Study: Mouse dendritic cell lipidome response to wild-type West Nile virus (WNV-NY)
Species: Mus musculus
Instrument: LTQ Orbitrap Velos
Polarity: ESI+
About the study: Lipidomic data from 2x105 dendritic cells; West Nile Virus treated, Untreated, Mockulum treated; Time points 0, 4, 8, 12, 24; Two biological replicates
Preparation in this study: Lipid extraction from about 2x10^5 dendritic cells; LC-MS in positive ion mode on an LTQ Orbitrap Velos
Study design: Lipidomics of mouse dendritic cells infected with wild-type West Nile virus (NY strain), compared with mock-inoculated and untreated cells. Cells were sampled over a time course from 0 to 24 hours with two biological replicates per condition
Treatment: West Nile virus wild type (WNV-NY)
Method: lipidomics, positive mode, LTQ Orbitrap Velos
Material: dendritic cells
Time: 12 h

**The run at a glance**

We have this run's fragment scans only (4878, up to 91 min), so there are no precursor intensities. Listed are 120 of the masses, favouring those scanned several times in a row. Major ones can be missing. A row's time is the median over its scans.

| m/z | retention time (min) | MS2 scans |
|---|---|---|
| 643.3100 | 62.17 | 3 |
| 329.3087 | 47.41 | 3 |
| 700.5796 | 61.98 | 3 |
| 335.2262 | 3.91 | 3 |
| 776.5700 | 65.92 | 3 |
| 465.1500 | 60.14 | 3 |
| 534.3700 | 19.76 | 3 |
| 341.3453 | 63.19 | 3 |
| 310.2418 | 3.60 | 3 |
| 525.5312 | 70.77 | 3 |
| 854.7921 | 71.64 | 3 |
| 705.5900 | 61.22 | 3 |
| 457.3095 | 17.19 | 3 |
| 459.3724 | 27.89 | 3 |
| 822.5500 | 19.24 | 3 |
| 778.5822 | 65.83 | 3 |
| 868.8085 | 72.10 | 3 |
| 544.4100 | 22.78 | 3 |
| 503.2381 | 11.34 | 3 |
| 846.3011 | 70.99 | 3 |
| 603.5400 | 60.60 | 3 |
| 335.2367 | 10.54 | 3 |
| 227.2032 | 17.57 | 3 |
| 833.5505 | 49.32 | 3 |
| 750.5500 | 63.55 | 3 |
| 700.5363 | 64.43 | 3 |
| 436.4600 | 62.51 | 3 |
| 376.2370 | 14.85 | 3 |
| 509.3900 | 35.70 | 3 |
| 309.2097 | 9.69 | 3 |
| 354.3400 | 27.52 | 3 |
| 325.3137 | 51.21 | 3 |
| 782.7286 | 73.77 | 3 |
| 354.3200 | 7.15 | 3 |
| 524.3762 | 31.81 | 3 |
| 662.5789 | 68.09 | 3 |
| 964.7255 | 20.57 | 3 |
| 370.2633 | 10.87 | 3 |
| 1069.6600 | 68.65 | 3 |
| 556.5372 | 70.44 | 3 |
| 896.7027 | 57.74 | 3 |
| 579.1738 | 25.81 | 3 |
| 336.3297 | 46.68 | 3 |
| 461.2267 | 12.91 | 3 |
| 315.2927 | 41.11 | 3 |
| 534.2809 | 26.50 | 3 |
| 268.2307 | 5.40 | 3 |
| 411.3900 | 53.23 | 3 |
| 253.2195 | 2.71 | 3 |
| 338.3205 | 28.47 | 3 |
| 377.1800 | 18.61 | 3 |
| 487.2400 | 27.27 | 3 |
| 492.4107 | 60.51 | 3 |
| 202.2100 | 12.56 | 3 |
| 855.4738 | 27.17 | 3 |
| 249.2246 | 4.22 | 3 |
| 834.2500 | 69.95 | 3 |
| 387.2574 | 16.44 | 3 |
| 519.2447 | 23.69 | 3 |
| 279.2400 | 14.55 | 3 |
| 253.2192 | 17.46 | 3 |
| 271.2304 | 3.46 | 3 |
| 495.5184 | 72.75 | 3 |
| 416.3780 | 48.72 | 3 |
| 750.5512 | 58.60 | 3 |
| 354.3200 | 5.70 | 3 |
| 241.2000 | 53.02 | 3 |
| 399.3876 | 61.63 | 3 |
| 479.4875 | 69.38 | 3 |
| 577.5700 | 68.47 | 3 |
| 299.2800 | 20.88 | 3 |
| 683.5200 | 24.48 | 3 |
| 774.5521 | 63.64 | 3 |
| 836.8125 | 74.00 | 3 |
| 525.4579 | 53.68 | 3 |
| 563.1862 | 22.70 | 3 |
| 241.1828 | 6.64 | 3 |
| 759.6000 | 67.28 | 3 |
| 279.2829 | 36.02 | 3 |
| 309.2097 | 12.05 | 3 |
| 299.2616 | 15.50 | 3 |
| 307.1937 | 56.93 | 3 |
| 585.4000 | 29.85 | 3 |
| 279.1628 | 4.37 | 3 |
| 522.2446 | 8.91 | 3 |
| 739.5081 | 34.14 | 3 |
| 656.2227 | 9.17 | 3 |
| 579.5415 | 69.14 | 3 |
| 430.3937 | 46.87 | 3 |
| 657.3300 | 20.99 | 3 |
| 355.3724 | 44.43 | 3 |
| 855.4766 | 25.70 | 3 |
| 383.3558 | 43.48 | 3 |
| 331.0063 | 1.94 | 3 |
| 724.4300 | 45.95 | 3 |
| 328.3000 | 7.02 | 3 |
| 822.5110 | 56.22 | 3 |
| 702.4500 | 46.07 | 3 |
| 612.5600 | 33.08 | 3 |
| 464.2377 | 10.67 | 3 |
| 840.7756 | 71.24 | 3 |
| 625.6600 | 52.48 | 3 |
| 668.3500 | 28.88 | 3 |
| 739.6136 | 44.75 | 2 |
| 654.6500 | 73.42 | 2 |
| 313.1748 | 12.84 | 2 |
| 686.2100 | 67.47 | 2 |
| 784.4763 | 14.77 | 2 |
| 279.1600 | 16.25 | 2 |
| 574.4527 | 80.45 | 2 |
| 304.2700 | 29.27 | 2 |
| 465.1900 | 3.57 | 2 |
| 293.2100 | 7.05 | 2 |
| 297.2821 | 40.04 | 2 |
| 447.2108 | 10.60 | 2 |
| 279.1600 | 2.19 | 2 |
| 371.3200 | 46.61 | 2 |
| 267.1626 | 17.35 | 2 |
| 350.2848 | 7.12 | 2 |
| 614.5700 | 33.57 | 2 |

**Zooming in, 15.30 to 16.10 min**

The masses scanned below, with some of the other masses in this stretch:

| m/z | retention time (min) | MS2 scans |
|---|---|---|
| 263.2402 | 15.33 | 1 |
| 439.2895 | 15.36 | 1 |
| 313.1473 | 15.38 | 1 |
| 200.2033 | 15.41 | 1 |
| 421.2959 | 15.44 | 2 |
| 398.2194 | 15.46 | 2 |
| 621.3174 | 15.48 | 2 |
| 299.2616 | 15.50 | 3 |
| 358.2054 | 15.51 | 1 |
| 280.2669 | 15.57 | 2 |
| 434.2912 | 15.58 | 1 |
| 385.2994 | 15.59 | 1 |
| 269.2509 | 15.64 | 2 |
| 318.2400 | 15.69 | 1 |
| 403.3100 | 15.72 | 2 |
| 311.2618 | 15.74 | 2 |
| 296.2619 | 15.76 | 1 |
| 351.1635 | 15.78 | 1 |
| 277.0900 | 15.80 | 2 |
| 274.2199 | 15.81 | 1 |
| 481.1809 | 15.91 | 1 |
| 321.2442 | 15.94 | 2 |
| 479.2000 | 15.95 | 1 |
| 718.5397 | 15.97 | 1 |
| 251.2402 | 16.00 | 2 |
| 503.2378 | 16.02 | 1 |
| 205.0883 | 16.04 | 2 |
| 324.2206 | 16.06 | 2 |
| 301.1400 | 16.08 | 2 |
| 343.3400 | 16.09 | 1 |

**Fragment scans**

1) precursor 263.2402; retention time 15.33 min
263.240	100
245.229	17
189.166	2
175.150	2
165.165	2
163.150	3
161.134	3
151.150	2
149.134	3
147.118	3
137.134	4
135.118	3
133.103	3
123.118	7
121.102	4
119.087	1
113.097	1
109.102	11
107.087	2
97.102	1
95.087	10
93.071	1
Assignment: The ion is C18H31O+. Class: Fatty Acyls.
Peaks:
m/z 93.071 C7H9+
m/z 95.087 C7H11+
m/z 97.102 C7H13+
m/z 107.087 C8H11+
m/z 109.102 C8H13+
m/z 113.097 C7H13O+
m/z 119.087 C9H11+
m/z 121.102 C9H13+
m/z 123.118 C9H15+
m/z 133.103 C10H13+
m/z 135.118 C10H15+
m/z 137.134 C10H17+
m/z 147.118 C11H15+
m/z 149.134 C11H17+
m/z 151.150 C11H19+
m/z 161.134 C12H17+
m/z 163.150 C12H19+
m/z 165.165 C12H21+ loss of C6H10O
m/z 175.150 C13H19+ loss of C5H12O
m/z 189.166 C14H21+ loss of C4H10O
m/z 245.229 C18H29+ loss of H2O
m/z 263.240 precursor

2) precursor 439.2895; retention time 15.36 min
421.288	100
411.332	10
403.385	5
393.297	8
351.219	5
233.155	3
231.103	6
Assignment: Ion formula probably C28H39O4+. This scan alone may not settle the call. Some main peaks are unassigned, so the spectrum may be mixed.

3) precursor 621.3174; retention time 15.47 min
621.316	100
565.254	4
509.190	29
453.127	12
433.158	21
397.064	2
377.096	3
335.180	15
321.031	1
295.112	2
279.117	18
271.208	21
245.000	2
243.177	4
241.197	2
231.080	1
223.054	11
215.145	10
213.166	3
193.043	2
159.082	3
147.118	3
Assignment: C33H51O7P2+; most likely C33H50O7P2 as [M+H]+. No structure assigned. Class: Benzene and substituted derivatives.
Peaks:
m/z 147.118 C11H15+
m/z 159.082 C11H11O+
m/z 213.166 C16H21+
m/z 215.145 C15H19O+
m/z 231.080 C10H16O4P+
m/z 241.197 C18H25+
m/z 243.177 C17H23O+
m/z 271.208 C19H27O+
m/z 377.096 C15H23O7P2+
m/z 397.064 C17H19O7P2+
m/z 433.158 C19H31O7P2+
m/z 453.127 C21H27O7P2+
m/z 509.190 C25H35O7P2+
m/z 565.254 C29H43O7P2+ loss of C4H8
m/z 621.316 precursor

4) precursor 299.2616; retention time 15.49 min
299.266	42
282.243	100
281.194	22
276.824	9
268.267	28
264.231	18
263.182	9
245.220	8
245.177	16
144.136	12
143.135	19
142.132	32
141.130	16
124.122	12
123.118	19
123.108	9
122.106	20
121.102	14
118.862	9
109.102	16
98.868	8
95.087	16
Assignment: Ion formula probably C18H35O3+.

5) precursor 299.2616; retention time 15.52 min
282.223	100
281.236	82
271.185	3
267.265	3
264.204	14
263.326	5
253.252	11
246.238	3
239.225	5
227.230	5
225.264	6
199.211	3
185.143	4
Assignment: Ion formula probably C18H35O3+. This scan alone may not settle the call. Some main peaks are unassigned, so the spectrum may be mixed.

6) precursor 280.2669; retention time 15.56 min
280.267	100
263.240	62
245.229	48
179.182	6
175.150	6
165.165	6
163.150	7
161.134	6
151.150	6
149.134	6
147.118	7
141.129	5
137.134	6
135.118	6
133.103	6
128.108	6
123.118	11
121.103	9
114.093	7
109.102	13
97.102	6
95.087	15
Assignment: A weak lead: FA 18:2 amide, C18H33NO, [M+H]+.
Peaks:
m/z 95.087 C7H11+
m/z 97.102 C7H13+
m/z 109.102 C8H13+
m/z 114.093 C6H12NO+
m/z 121.103 C9H13+
m/z 123.118 C9H15+
m/z 128.108 C7H14NO+
m/z 133.103 C10H13+
m/z 135.118 C10H15+
m/z 137.134 C10H17+
m/z 141.129 C9H17O+
m/z 147.118 C11H15+
m/z 149.134 C11H17+
m/z 151.150 C11H19+
m/z 163.150 C12H19+
m/z 165.165 C12H21+
m/z 179.182 C13H23+
m/z 245.229 C18H29+ loss of H2O + NH3
m/z 263.240 C18H31O+ loss of NH3
m/z 280.267 precursor

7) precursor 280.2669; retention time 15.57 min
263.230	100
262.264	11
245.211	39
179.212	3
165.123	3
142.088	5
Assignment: Ion formula probably C18H34NO+. This scan alone may not settle the call. Some main peaks are unassigned, so the spectrum may be mixed.

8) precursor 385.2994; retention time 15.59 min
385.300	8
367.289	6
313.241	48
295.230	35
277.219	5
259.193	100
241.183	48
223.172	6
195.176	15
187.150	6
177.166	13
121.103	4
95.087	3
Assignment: Ion formula probably C22H41O5+.
Possible structures for C22H40O5 [M+H]+ (probability):
O=C1CCCCCCCCCCCCC(=O)OCCCCOCCCCO1 (in silico): 0.13
other: 0.87
Peaks:
m/z 121.103 C9H13+
m/z 177.166 C13H21+
m/z 187.150 C14H19+
m/z 195.176 C13H23O+
m/z 223.172 C14H23O2+
m/z 241.183 C14H25O3+
m/z 259.193 C14H27O4+
m/z 295.230 C18H31O3+ loss of C4H10O2
m/z 313.241 C18H33O4+ loss of C4H8O
m/z 367.289 C22H39O4+ loss of H2O
m/z 385.300 precursor

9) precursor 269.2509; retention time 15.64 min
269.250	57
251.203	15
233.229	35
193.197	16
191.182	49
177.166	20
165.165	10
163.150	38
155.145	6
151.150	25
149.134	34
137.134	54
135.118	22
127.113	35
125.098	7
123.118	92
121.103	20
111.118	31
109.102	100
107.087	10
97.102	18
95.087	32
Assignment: Ion formula probably C17H33O2+.
Peaks:
m/z 95.087 C7H11+
m/z 97.102 C7H13+
m/z 107.087 C8H11+
m/z 109.102 C8H13+
m/z 111.118 C8H15+
m/z 121.103 C9H13+
m/z 123.118 C9H15+
m/z 125.098 C8H13O+
m/z 127.113 C8H15O+
m/z 135.118 C10H15+
m/z 137.134 C10H17+
m/z 151.150 C11H19+
m/z 155.145 C10H19O+
m/z 165.165 C12H21+
m/z 191.182 C14H23+
m/z 193.197 C14H25+ loss of C3H8O2
m/z 233.229 C17H29+ loss of 2 H2O
m/z 269.250 precursor

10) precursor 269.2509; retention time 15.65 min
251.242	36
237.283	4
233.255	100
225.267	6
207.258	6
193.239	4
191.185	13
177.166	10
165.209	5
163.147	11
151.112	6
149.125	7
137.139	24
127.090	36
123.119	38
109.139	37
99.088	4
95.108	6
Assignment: Ion formula probably C17H33O2+. This scan alone may not settle the call. Some main peaks are unassigned, so the spectrum may be mixed.

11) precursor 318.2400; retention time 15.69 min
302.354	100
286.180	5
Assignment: Ion formula probably C18H33NNaO2+. Another ion of the same compound would help confirm this.

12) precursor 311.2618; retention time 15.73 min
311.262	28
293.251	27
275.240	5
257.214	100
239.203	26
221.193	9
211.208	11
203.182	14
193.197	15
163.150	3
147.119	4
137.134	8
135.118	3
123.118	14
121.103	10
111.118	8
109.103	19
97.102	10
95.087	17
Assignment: Ion formula probably C19H35O3+.
Peaks:
m/z 95.087 C7H11+
m/z 97.102 C7H13+
m/z 109.103 C8H13+
m/z 111.118 C8H15+
m/z 121.103 C9H13+
m/z 123.118 C9H15+
m/z 137.134 C10H17+
m/z 193.197 C14H25+
m/z 211.208 C14H27O+
m/z 221.193 C15H25O+ loss of C4H10O2
m/z 239.203 C15H27O2+ loss of C4H8O
m/z 257.214 C15H29O3+ loss of C4H6
m/z 275.240 C19H31O+ loss of 2 H2O
m/z 293.251 C19H33O2+ loss of H2O
m/z 311.262 precursor

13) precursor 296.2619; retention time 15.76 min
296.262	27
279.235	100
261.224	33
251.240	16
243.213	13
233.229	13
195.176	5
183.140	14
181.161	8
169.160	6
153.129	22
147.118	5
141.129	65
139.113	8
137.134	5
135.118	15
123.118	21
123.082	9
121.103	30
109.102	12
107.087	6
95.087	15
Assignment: The ion is C18H34NO2+.
Peaks:
m/z 95.087 C7H11+
m/z 107.087 C8H11+
m/z 109.102 C8H13+
m/z 121.103 C9H13+
m/z 123.082 C8H11O+
m/z 123.118 C9H15+
m/z 135.118 C10H15+
m/z 137.134 C10H17+
m/z 139.113 C9H15O+
m/z 141.129 C9H17O+
m/z 147.118 C11H15+
m/z 153.129 C10H17O+
m/z 169.160 C11H21O+
m/z 181.161 C12H21O+
m/z 183.140 C11H19O2+
m/z 195.176 C13H23O+
m/z 233.229 C17H29+ loss of CH5NO2
m/z 243.213 C18H27+ loss of 2 H2O + NH3
m/z 251.240 C17H31O+ loss of CH3NO
m/z 261.224 C18H29O+ loss of H2O + NH3
m/z 279.235 C18H31O2+ loss of NH3
m/z 296.262 precursor

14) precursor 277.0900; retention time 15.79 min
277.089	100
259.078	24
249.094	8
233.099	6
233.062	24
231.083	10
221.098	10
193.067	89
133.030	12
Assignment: Ion formula probably C18H13O3+.
Peaks:
m/z 133.030 C8H5O2+
m/z 193.067 C14H9O+ loss of C4H4O2
m/z 221.098 C16H13O+ loss of C2O2
m/z 231.083 C17H11O+ loss of CH2O2
m/z 233.062 C16H9O2+ loss of C2H4O
m/z 233.099 C17H13O+ loss of CO2
m/z 249.094 C17H13O2+ loss of CO
m/z 259.078 C18H11O2+ loss of H2O
m/z 277.089 precursor

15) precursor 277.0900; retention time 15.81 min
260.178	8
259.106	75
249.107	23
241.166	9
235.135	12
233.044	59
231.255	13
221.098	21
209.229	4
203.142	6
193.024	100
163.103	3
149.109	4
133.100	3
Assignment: Ion formula probably C18H13O3+. This scan alone may not settle the call. Some main peaks are unassigned, so the spectrum may be mixed.

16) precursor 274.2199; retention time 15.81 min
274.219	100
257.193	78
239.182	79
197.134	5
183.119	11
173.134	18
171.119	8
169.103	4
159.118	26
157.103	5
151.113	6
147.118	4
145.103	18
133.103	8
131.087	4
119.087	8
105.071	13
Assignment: Ion formula probably C18H28NO+.
Peaks:
m/z 105.071 C8H9+
m/z 119.087 C9H11+
m/z 131.087 C10H11+
m/z 133.103 C10H13+
m/z 145.103 C11H13+
m/z 147.118 C11H15+
m/z 151.113 C10H15O+
m/z 157.103 C12H13+
m/z 159.118 C12H15+
m/z 171.119 C13H15+
m/z 173.134 C13H17+
m/z 197.134 C15H17+
m/z 239.182 C18H23+ loss of H2O + NH3
m/z 257.193 C18H25O+ loss of NH3
m/z 274.219 precursor

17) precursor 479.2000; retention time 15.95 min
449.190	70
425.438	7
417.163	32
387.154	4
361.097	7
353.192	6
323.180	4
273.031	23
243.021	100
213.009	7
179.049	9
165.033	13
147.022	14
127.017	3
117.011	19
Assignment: Ion formula probably C21H37O8P2+.
Peaks:
m/z 147.022 C5H8O3P+
m/z 165.033 C5H10O4P+
m/z 179.049 C6H12O4P+
m/z 213.009 C5H11O5P2+
m/z 273.031 C7H15O7P2+
m/z 323.180 C18H28O3P+
m/z 353.192 C19H30O4P+
m/z 361.097 C15H23O6P2+
m/z 387.154 C18H29O5P2+ loss of C3H8O3
m/z 417.163 C19H31O6P2+ loss of C2H6O2
m/z 449.190 C20H35O7P2+ loss of CH2O

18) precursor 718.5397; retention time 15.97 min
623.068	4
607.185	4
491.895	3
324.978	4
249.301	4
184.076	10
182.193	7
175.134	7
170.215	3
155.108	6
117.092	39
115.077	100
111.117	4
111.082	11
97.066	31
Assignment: Ranked ion formulas (unconfirmed): C39H77NO8P+, score 0.20. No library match.

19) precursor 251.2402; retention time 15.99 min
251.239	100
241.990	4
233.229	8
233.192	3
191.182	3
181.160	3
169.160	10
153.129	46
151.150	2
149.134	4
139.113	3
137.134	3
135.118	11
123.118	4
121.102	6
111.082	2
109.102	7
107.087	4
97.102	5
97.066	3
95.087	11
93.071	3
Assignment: The ion is C17H31O+.
Peaks:
m/z 93.071 C7H9+
m/z 95.087 C7H11+
m/z 97.066 C6H9O+
m/z 97.102 C7H13+
m/z 107.087 C8H11+
m/z 109.102 C8H13+
m/z 111.082 C7H11O+
m/z 121.102 C9H13+
m/z 123.118 C9H15+
m/z 135.118 C10H15+
m/z 137.134 C10H17+
m/z 139.113 C9H15O+
m/z 149.134 C11H17+
m/z 151.150 C11H19+
m/z 153.129 C10H17O+ loss of C7H14
m/z 169.160 C11H21O+ loss of C6H10
m/z 181.160 C12H21O+ loss of C5H10
m/z 191.182 C14H23+ loss of C3H8O
m/z 233.229 C17H29+ loss of H2O
m/z 251.239 precursor

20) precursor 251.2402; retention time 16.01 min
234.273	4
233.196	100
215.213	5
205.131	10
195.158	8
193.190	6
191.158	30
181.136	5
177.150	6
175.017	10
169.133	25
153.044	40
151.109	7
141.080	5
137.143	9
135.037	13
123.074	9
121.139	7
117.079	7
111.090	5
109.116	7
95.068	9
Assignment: The ion is C17H31O+. This scan alone may not settle the call. Some main peaks are unassigned, so the spectrum may be mixed.

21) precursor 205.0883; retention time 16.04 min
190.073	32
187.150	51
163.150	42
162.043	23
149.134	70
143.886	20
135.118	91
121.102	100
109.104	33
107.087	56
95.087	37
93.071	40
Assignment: The ion is C12H13O3+.

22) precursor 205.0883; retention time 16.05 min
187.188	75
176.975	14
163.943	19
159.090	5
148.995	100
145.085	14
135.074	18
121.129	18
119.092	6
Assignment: The ion is C12H13O3+. This scan alone may not settle the call. Some main peaks are unassigned, so the spectrum may be mixed.

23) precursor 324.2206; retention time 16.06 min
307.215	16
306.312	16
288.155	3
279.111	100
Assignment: Ion formula probably C18H30NO4+. This scan alone may not settle the call. Some main peaks are unassigned, so the spectrum may be mixed.

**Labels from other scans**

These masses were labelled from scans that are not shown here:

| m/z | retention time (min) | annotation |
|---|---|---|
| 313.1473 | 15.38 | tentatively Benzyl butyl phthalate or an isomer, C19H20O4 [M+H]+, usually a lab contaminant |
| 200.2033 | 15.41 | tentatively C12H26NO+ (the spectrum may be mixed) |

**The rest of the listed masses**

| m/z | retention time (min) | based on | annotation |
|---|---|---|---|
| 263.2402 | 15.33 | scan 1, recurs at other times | C18H31O+ (perhaps background, or a peak's tail) |
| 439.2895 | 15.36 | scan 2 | tentatively C28H39O4+ (the spectrum may be mixed) |
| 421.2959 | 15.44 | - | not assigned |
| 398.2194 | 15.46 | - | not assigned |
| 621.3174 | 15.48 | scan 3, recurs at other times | probably C33H50O7P2 [M+H]+ (perhaps background, or a peak's tail) |
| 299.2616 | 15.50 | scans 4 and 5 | tentatively C18H35O3+ |
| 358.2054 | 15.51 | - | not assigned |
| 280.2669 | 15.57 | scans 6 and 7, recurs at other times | tentatively FA 18:2 amide, C18H33NO [M+H]+ (perhaps background, or a peak's tail) |
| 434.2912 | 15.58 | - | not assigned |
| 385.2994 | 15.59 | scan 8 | tentatively C22H41O5+ |
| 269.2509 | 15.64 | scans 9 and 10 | tentatively C17H33O2+ |
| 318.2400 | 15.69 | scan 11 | tentatively C18H33NNaO2+ |
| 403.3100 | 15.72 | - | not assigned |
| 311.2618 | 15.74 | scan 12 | tentatively C19H35O3+ |
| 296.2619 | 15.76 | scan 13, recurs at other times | C18H34NO2+ (perhaps background, or a peak's tail) |
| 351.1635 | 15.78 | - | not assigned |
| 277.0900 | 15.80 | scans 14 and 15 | tentatively C18H13O3+ |
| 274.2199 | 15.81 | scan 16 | tentatively C18H28NO+ |
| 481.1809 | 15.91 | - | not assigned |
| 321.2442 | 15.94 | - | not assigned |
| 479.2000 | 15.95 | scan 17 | tentatively C21H37O8P2+ |
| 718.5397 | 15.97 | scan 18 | not assigned |
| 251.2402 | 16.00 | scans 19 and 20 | C17H31O+ |
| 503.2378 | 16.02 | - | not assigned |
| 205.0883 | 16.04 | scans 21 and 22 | probably C12H13O3+ |
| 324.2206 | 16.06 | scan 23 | tentatively C18H30NO4+ (the spectrum may be mixed) |
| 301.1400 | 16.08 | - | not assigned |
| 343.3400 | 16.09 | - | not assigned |